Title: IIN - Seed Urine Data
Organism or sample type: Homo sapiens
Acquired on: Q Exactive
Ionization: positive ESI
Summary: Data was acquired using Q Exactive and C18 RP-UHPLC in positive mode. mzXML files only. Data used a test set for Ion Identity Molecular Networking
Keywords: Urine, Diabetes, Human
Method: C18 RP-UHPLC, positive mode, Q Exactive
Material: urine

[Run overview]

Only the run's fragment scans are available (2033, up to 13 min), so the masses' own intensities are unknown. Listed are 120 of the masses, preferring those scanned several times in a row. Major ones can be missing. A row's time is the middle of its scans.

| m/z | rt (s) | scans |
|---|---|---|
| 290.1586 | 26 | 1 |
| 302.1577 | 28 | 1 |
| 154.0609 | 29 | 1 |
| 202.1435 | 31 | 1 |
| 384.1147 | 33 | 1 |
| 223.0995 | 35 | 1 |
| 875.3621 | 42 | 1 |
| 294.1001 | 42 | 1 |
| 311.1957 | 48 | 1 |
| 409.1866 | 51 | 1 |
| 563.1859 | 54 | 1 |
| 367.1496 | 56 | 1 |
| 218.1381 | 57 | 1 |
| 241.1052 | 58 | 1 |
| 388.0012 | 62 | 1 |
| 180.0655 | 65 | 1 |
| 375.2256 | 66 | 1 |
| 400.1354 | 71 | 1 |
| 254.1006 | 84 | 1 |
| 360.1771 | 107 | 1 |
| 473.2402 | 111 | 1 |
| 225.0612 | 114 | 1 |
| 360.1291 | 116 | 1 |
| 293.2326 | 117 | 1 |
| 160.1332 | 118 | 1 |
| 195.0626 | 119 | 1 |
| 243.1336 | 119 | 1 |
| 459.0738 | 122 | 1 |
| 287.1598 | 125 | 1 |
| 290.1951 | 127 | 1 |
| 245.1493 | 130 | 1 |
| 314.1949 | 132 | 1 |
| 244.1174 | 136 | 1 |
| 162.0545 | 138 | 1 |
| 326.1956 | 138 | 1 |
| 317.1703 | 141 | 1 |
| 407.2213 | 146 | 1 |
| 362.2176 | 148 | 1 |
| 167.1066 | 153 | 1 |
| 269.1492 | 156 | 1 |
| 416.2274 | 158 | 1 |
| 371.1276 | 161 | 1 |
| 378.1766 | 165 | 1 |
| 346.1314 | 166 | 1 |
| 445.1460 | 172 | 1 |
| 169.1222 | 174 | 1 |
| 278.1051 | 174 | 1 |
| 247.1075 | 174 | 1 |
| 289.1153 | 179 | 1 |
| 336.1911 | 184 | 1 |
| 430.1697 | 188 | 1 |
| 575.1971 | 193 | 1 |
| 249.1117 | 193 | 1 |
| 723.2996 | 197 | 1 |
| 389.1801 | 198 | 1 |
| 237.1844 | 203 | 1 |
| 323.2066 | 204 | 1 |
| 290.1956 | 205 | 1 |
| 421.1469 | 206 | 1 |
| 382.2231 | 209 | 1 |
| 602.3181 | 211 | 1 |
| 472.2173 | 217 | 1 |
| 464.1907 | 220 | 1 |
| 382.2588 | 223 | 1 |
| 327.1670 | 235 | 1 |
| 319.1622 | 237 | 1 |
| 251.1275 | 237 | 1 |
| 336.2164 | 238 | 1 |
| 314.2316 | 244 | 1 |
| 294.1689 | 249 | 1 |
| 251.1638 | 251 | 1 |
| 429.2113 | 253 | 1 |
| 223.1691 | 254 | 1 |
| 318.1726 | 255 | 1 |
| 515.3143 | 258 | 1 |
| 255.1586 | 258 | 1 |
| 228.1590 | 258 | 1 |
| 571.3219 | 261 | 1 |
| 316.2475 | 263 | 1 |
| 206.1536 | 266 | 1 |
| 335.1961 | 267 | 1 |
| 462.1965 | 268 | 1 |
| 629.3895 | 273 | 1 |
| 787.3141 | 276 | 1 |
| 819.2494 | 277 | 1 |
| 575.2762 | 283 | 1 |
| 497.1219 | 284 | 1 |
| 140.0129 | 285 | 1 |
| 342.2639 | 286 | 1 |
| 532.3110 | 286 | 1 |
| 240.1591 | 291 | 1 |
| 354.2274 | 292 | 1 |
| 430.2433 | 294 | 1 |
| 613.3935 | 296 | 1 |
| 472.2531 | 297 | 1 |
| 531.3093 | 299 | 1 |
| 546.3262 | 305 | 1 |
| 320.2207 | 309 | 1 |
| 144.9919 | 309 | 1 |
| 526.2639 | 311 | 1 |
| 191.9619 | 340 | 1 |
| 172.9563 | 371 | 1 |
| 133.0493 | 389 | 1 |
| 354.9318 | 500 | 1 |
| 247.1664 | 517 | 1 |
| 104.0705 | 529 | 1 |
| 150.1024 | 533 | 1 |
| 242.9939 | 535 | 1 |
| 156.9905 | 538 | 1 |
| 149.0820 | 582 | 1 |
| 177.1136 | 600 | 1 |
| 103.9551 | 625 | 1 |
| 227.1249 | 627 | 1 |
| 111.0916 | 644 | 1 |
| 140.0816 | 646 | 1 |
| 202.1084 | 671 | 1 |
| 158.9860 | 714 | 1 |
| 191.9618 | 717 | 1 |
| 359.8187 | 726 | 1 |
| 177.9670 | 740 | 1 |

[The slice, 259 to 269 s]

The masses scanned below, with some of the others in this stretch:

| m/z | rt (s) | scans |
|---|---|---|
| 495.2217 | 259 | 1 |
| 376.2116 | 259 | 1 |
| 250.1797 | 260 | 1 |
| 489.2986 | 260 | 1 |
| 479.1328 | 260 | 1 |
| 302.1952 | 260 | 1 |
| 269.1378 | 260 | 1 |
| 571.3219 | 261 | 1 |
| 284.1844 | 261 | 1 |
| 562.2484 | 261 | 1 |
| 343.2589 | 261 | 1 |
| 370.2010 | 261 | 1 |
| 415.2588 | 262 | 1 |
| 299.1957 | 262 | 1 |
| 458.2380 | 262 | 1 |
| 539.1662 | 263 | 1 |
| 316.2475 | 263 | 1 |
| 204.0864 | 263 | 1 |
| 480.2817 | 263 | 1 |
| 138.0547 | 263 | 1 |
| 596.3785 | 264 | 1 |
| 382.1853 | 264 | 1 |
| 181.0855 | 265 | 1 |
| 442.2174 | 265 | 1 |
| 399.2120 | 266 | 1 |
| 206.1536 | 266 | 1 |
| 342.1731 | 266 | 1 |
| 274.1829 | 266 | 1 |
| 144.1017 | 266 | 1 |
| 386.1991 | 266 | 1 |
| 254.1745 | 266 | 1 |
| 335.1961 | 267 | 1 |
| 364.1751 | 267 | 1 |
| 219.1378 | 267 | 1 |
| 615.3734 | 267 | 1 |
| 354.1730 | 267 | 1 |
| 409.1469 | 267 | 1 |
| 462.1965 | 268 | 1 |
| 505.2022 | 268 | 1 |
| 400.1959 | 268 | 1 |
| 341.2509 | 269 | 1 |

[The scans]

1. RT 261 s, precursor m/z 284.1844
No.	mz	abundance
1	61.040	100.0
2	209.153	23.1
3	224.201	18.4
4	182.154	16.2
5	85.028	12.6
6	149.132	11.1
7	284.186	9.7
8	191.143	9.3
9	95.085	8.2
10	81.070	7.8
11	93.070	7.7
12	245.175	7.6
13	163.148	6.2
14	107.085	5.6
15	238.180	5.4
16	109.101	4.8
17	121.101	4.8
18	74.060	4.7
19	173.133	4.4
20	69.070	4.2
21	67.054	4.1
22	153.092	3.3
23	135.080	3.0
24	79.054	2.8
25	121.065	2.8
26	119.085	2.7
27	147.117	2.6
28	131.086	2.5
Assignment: Best ion formula, uncertain: C15H26NO4+. This ion alone may not settle the call. Much of the strong signal is not assigned to this ion.

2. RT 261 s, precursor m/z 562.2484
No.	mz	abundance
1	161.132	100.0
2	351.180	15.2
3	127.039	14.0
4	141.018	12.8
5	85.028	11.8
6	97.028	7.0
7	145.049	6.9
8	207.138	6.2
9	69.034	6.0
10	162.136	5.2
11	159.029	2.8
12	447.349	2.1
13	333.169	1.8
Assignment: Likely formula C25H36O13 ([M+NH4]+, ion C25H40NO13+). Class: Organooxygen compounds.
Peak formulas, by exact mass:
69.034 = C4H5O+
85.028 = C4H5O2+
97.028 = C5H5O2+
127.039 = C6H7O3+
141.018 = C6H5O4+
145.049 = C6H9O4+
161.132 = C12H17+
207.138 = C13H19O2+
351.180 = C19H27O6+

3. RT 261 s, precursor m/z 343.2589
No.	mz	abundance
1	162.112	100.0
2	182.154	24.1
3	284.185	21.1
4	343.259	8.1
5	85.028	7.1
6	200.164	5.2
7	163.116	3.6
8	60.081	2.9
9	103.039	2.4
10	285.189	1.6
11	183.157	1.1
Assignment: Best ion formula, uncertain: C18H35N2O4+.
Peak formulas, by exact mass:
85.028 = C4H5O2+
162.112 = C7H16NO3+
182.154 = C11H20NO+
200.164 = C11H22NO2+
284.185 = C15H26NO4+ (loss of C3H9N)
343.259 = precursor

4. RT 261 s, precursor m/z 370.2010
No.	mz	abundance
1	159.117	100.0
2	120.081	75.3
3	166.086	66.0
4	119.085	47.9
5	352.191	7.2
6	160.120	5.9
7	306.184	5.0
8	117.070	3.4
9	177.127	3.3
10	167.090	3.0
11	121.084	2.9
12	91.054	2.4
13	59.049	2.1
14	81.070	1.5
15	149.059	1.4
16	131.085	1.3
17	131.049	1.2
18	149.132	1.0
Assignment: The ion is C22H28NO4+. Class: Carboxylic acids and derivatives.
Peak formulas, by exact mass:
119.085 = C9H11+
120.081 = C8H10N+
159.117 = C12H15+
166.086 = C9H12NO2+
306.184 = C21H24NO+ (loss of CH2O2 + H2O)
352.191 = C22H26NO3+ (loss of H2O)

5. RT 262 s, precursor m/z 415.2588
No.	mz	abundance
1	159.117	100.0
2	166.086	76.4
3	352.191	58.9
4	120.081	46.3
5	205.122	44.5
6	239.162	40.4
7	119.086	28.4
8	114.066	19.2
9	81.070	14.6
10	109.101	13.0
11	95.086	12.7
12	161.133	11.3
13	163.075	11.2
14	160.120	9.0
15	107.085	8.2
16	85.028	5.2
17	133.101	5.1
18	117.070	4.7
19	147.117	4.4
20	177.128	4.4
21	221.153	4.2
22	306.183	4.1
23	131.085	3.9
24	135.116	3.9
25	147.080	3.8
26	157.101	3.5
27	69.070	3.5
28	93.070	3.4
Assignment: Best ion formula, uncertain: C24H35N2O4+.
Peak formulas, by exact mass:
81.070 = C6H9+
85.028 = C4H5O2+
95.086 = C7H11+
107.085 = C8H11+
109.101 = C8H13+
117.070 = C9H9+
119.086 = C9H11+
120.081 = C8H10N+
133.101 = C10H13+
147.117 = C11H15+
159.117 = C12H15+
161.133 = C12H17+
163.075 = C10H11O2+
166.086 = C9H12NO2+
177.128 = C12H17O+
205.122 = C13H17O2+
221.153 = C14H21O2+
352.191 = C22H26NO3+

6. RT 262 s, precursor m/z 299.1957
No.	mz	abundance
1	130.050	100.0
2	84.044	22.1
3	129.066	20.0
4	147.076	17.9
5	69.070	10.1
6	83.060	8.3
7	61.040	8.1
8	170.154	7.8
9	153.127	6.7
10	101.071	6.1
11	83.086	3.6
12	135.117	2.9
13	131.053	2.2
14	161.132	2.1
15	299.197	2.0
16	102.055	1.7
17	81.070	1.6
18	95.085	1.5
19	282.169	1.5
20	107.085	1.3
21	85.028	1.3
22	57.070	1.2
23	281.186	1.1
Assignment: The ion is C15H27N2O4+. Class: Carboxylic acids and derivatives.
Peak formulas, by exact mass:
69.070 = C5H9+
83.060 = C4H7N2+
84.044 = C4H6NO+
101.071 = C4H9N2O+
129.066 = C5H9N2O2+
130.050 = C5H8NO3+
147.076 = C5H11N2O3+
153.127 = C10H17O+
170.154 = C10H20NO+
299.197 = precursor

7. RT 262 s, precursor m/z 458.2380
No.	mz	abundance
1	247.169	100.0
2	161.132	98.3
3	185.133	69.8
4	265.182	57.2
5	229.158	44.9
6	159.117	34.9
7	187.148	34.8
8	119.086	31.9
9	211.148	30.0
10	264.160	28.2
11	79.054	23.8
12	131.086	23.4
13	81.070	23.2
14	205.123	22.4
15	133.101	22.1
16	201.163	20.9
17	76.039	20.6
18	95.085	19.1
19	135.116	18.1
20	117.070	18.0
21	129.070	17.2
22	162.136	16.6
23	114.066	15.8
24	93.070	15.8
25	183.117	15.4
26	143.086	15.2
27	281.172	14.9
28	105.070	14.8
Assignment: Best ion formula, uncertain: C22H36NO9+.
Peak formulas, by exact mass:
79.054 = C6H7+
81.070 = C6H9+
93.070 = C7H9+
95.085 = C7H11+
105.070 = C8H9+
117.070 = C9H9+
119.086 = C9H11+
129.070 = C10H9+
131.086 = C10H11+
133.101 = C10H13+
135.116 = C10H15+
143.086 = C11H11+
159.117 = C12H15+
161.132 = C12H17+
183.117 = C14H15+
185.133 = C14H17+
187.148 = C14H19+
201.163 = C15H21+
205.123 = C13H17O2+
211.148 = C16H19+
229.158 = C16H21O+
247.169 = C16H23O2+
264.160 = C15H22NO3+
265.182 = C19H23N+•

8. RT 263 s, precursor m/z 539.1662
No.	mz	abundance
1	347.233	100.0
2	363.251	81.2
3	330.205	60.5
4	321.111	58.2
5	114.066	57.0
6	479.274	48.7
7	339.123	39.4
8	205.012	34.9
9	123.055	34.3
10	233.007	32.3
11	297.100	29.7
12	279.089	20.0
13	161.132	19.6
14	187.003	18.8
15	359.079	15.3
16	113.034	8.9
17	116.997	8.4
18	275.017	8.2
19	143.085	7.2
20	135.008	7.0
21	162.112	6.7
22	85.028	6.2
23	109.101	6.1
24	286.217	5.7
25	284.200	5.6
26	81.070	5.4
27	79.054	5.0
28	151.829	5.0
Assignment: Low-mass fragments fit 161.132 C12H17+, 143.085 C11H11+, 123.055 C6H7N2O+, 114.066 C4H8N3O+, 113.034 C4H5N2O2+, 109.101 C8H13+, 85.028 C4H5O2+, 81.070 C6H9+. No confident formula. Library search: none.

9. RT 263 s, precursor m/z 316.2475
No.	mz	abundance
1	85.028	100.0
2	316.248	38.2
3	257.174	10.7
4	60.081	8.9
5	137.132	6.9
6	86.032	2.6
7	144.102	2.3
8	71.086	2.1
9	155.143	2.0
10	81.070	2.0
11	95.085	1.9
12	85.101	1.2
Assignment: [M+H]+ of CAR 10:0, C17H33NO4; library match, given at the level the spectrum supports.
Peak formulas, by exact mass:
60.081 = C3H10N+
71.086 = C5H11+
81.070 = C6H9+
85.028 = C4H5O2+
85.101 = C6H13+
95.085 = C7H11+
144.102 = C7H14NO2+
155.143 = C10H19O+
257.174 = C14H25O4+ (loss of C3H9N)
316.248 = precursor

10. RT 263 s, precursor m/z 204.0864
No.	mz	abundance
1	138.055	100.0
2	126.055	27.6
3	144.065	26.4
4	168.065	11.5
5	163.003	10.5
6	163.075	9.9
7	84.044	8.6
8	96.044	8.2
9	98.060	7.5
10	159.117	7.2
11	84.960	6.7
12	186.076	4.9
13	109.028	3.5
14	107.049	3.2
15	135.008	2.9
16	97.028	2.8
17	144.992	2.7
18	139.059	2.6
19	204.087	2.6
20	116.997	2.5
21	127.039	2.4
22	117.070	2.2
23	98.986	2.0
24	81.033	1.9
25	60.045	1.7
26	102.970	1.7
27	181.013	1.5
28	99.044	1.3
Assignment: The ion is C8H14NO5+. Class: Organooxygen compounds.
Peak formulas, by exact mass:
84.044 = C4H6NO+
96.044 = C5H6NO+
98.060 = C5H8NO+
126.055 = C6H8NO2+ (loss of C2H6O3)
138.055 = C7H8NO2+
144.065 = C6H10NO3+ (loss of C2H4O2)
168.065 = C8H10NO3+ (loss of 2 H2O)
186.076 = C8H12NO4+ (loss of H2O)
204.087 = precursor

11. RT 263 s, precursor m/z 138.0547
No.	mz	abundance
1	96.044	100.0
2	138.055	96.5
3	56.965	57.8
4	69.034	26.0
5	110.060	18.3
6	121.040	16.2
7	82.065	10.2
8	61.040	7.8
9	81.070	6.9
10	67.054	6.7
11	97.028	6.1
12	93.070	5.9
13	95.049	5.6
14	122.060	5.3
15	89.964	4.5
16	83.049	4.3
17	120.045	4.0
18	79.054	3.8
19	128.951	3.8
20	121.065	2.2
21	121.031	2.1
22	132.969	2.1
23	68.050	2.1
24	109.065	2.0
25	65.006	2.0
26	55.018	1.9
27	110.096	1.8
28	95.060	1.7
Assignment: The ion is C7H8NO2+.
Peak formulas, by exact mass:
67.054 = C5H7+ (loss of C2HNO2)
69.034 = C4H5O+ (loss of C3H3NO)
82.065 = C5H8N+ (loss of C2O2)
83.049 = C5H7O+ (loss of C2HNO)
95.049 = C6H7O+ (loss of HNCO)
96.044 = C5H6NO+ (loss of C2H2O)
97.028 = C5H5O2+ (loss of C2H3N)
110.060 = C6H8NO+ (loss of CO)
120.045 = C7H6NO+ (loss of H2O)
138.055 = precursor

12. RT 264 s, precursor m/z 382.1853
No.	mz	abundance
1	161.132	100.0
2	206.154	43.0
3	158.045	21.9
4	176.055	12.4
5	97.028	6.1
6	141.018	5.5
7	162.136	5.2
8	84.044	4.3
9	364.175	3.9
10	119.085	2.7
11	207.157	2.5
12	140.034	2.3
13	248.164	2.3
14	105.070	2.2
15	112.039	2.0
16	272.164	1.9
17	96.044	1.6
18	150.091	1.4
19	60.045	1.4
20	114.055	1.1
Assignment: Likely formula C19H27NO7 ([M+H]+, ion C19H28NO7+).
Peak formulas, by exact mass:
84.044 = C4H6NO+
97.028 = C5H5O2+
141.018 = C6H5O4+
158.045 = C6H8NO4+
161.132 = C12H17+
176.055 = C6H10NO5+
206.154 = C13H20NO+

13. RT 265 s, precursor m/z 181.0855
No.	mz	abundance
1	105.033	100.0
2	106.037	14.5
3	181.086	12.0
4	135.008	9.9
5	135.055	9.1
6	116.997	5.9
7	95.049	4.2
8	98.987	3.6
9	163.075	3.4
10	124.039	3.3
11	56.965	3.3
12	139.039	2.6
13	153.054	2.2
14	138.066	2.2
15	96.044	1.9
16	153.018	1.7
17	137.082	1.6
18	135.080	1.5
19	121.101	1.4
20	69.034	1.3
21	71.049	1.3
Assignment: Likely formula C10H12O3 ([M+H]+, ion C10H13O3+).
Ranked candidates for C10H12O3 [M+H]+:
0.15 2-hydroxypropyl benzoate, CC(O)COC(=O)c1ccccc1
0.85 not listed
Peak formulas, by exact mass:
95.049 = C6H7O+ (loss of C4H6O2)
105.033 = C7H5O+ (loss of C3H8O2)
181.086 = precursor

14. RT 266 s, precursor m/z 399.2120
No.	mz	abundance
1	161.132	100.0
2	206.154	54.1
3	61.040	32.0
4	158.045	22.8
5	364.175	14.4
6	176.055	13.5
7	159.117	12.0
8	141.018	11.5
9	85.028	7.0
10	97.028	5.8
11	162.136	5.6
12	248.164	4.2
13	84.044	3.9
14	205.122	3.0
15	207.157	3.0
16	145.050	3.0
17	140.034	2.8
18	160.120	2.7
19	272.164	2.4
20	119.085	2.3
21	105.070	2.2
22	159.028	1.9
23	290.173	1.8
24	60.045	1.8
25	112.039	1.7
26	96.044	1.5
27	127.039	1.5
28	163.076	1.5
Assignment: Comes out with scan 12, and together they fit one molecule, C19H27NO7, as [M+H]+ there and [M+NH4]+ here. The ion is then C19H31N2O7+.
Peak formulas, by exact mass:
85.028 = C4H5O2+
97.028 = C5H5O2+
141.018 = C6H5O4+
158.045 = C6H8NO4+
159.117 = C12H15+
161.132 = C12H17+
176.055 = C6H10NO5+
206.154 = C13H20NO+
248.164 = C15H22NO2+
364.175 = C19H26NO6+ (loss of H2O + NH3)

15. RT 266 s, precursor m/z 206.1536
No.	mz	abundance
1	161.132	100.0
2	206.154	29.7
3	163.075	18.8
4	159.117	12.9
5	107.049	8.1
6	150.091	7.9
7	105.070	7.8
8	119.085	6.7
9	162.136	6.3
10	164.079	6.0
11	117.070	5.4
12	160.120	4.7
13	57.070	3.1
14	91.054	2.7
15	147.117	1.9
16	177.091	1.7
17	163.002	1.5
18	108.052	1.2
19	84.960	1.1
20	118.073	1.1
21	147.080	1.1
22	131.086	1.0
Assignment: The ion is C13H20NO+.
Peak formulas, by exact mass:
105.070 = C8H9+
107.049 = C7H7O+ (loss of C6H13N)
117.070 = C9H9+ (loss of C4H11NO)
119.085 = C9H11+ (loss of C4H9NO)
150.091 = C9H12NO+ (loss of C4H8)
159.117 = C12H15+ (loss of CH5NO)
161.132 = C12H17+ (loss of CH3NO)
206.154 = precursor

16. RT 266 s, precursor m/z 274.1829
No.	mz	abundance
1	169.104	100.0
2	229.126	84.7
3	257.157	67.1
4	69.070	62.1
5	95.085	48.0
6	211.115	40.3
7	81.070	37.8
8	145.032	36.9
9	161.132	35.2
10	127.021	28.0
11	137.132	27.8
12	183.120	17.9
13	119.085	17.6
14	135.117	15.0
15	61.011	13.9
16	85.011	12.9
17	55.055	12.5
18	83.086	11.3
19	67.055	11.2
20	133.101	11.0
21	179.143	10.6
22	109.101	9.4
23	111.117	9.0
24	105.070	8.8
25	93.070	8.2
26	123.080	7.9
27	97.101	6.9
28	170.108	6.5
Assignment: The ion is C14H28NO2S+.
Peak formulas, by exact mass:
55.055 = C4H7+
61.011 = C2H5S+
67.055 = C5H7+
69.070 = C5H9+
81.070 = C6H9+
83.086 = C6H11+
85.011 = C4H5S+
93.070 = C7H9+
95.085 = C7H11+
97.101 = C7H13+
105.070 = C8H9+
109.101 = C8H13+
111.117 = C8H15+
119.085 = C9H11+
123.080 = C8H11O+
127.021 = C6H7OS+
133.101 = C10H13+
135.117 = C10H15+
137.132 = C10H17+
145.032 = C6H9O2S+
161.132 = C12H17+
169.104 = C10H17S+
179.143 = C12H19O+
183.120 = C11H19S+ (loss of C3H9NO2)
211.115 = C12H19OS+
229.126 = C12H21O2S+ (loss of C2H7N)
257.157 = C14H25O2S+ (loss of NH3)

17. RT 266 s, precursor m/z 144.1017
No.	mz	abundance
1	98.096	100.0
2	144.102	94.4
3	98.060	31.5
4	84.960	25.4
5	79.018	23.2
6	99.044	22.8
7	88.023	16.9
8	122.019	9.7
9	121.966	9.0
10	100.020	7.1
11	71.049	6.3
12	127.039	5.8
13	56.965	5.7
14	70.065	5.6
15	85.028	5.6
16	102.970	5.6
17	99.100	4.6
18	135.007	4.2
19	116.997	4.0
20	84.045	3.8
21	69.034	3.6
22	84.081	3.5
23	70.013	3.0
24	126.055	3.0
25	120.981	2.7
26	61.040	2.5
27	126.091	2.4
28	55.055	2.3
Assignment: The ion is C7H14NO2+. Possibly formed in the source.
Peak formulas, by exact mass:
70.065 = C4H8N+ (loss of C3H6O2)
71.049 = C4H7O+ (loss of C3H7NO)
79.018 = C5H3O+
85.028 = C4H5O2+ (loss of C3H9N)
98.060 = C5H8NO+ (loss of C2H6O)
98.096 = C6H12N+ (loss of CH2O2)
99.044 = C5H7O2+ (loss of C2H7N)
144.102 = precursor

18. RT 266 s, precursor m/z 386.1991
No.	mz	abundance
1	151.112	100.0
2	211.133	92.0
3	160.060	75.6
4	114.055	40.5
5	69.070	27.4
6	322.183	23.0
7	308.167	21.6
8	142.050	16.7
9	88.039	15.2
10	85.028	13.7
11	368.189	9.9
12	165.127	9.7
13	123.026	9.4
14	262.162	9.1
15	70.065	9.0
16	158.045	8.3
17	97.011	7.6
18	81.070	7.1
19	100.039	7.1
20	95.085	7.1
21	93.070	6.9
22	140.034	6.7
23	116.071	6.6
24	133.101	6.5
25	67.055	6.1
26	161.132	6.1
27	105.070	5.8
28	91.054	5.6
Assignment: Best ion formula, uncertain: C19H32NO5S+.
Peak formulas, by exact mass:
67.055 = C5H7+
69.070 = C5H9+
70.065 = C4H8N+
81.070 = C6H9+
85.028 = C4H5O2+
88.039 = C3H6NO2+
91.054 = C7H7+
93.070 = C7H9+
95.085 = C7H11+
97.011 = C5H5S+
100.039 = C4H6NO2+
105.070 = C8H9+
114.055 = C5H8NO2+
116.071 = C5H10NO2+
123.026 = C7H7S+
133.101 = C10H13+
140.034 = C6H6NO3+
142.050 = C6H8NO3+
151.112 = C10H15O+
158.045 = C6H8NO4+
160.060 = C6H10NO4+
161.132 = C12H17+
165.127 = C11H17O+
211.133 = C12H19O3+
262.162 = C16H24NS+
308.167 = C17H26NO2S+ (loss of C2H6O3)
322.183 = C18H28NO2S+ (loss of CH2O2 + H2O)
368.189 = C19H30NO4S+ (loss of H2O)

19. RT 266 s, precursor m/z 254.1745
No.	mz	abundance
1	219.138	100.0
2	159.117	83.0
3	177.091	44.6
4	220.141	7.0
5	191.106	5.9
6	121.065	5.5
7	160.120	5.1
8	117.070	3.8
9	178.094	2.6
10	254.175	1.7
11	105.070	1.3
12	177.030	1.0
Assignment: Likely formula C14H20O3 ([M+NH4]+, ion C14H24NO3+). Class: Prenol lipids.
Peak formulas, by exact mass:
121.065 = C8H9O+
159.117 = C12H15+
177.091 = C11H13O2+
191.106 = C12H15O2+
219.138 = C14H19O2+ (loss of H2O + NH3)
254.175 = precursor

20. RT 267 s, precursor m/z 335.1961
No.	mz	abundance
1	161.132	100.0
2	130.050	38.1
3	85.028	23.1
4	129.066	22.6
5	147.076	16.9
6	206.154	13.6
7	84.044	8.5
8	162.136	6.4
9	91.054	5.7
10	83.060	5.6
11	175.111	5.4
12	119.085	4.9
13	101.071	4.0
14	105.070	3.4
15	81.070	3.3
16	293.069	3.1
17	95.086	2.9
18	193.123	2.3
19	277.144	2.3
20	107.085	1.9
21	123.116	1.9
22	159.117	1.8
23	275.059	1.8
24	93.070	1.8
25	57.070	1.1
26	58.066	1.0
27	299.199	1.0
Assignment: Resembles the [M+H]+ spectrum of a known compound (NC(=O)CCC(NC(=O)CCc1ccccc1)C(=O)O, m/z 279.1339); the precursor differs by +C4H8. Likely C18H26N2O4, observed as [M+H]+. The formula is firmer than the structure.
Peak formulas, by exact mass:
83.060 = C4H7N2+
84.044 = C4H6NO+
91.054 = C7H7+
101.071 = C4H9N2O+
105.070 = C8H9+
129.066 = C5H9N2O2+
130.050 = C5H8NO3+
147.076 = C5H11N2O3+
159.117 = C12H15+
161.132 = C12H17+
206.154 = C13H20NO+

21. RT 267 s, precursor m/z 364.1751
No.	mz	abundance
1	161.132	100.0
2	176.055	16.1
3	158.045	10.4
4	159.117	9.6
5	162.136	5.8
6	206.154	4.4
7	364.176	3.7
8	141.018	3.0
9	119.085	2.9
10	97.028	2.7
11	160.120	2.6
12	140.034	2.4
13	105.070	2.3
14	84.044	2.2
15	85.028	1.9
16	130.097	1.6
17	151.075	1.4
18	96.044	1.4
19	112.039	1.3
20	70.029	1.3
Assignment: Appears at about the same time as scan 12, and the two masses fit one molecule, C19H27NO7, as [M+H]+ there and [M+H-H2O]+ here. That would make the ion C19H26NO6+.
Peak formulas, by exact mass:
158.045 = C6H8NO4+
159.117 = C12H15+
161.132 = C12H17+
176.055 = C6H10NO5+
206.154 = C13H20NO+
364.176 = precursor

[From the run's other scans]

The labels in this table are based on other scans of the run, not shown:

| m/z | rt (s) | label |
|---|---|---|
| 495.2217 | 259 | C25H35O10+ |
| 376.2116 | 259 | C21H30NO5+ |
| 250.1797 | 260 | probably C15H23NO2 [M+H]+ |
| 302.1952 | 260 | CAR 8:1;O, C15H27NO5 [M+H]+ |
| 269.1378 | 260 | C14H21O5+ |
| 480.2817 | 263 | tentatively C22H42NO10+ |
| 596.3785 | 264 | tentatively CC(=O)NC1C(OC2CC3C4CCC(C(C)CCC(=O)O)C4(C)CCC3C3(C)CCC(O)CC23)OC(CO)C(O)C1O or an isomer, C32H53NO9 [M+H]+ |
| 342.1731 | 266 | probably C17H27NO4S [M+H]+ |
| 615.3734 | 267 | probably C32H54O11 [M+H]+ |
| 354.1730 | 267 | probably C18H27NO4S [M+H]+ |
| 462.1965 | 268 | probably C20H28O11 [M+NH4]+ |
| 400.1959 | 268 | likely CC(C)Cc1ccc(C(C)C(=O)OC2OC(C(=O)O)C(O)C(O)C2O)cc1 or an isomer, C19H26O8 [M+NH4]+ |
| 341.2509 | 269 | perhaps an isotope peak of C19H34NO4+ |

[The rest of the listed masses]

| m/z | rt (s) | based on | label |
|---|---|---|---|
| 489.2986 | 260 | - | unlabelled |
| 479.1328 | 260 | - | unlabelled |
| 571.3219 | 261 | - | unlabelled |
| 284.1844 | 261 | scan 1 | tentatively C15H26NO4+ (the spectrum may be mixed) |
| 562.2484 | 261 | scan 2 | probably C25H36O13 [M+NH4]+ |
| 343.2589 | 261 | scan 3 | tentatively C18H35N2O4+ |
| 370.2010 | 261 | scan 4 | C22H28NO4+ |
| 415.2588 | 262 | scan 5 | tentatively C24H35N2O4+ |
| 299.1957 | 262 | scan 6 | C15H27N2O4+ |
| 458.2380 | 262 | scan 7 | tentatively C22H36NO9+ |
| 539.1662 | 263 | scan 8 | unlabelled |
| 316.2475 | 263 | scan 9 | putatively CAR 10:0, C17H33NO4 [M+H]+ |
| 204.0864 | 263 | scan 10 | C8H14NO5+ |
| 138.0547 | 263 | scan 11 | C7H8NO2+ |
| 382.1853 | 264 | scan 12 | probably C19H27NO7 [M+H]+ |
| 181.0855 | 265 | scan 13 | probably C10H12O3 [M+H]+ |
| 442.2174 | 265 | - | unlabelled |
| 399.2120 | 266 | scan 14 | tentatively C19H31N2O7+ |
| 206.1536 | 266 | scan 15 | C13H20NO+ |
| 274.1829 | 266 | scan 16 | C14H28NO2S+ |
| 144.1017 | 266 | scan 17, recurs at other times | C7H14NO2+ (perhaps background, or a peak's tail) |
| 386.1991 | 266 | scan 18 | tentatively C19H32NO5S+ |
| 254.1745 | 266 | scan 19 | probably C14H20O3 [M+NH4]+ |
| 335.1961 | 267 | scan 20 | probably C18H26N2O4 [M+H]+ |
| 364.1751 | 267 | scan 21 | C19H26NO6+ |
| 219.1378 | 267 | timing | probably [M+H-H2O]+ of the molecule that gives 254.1745 (C14H20O3) |
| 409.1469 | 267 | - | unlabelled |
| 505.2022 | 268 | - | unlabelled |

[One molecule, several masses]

- At 266 s, 2 masses probably come from one molecule, C14H20O3: 254.1745 [M+NH4]+ and 219.1378 [M+H-H2O]+.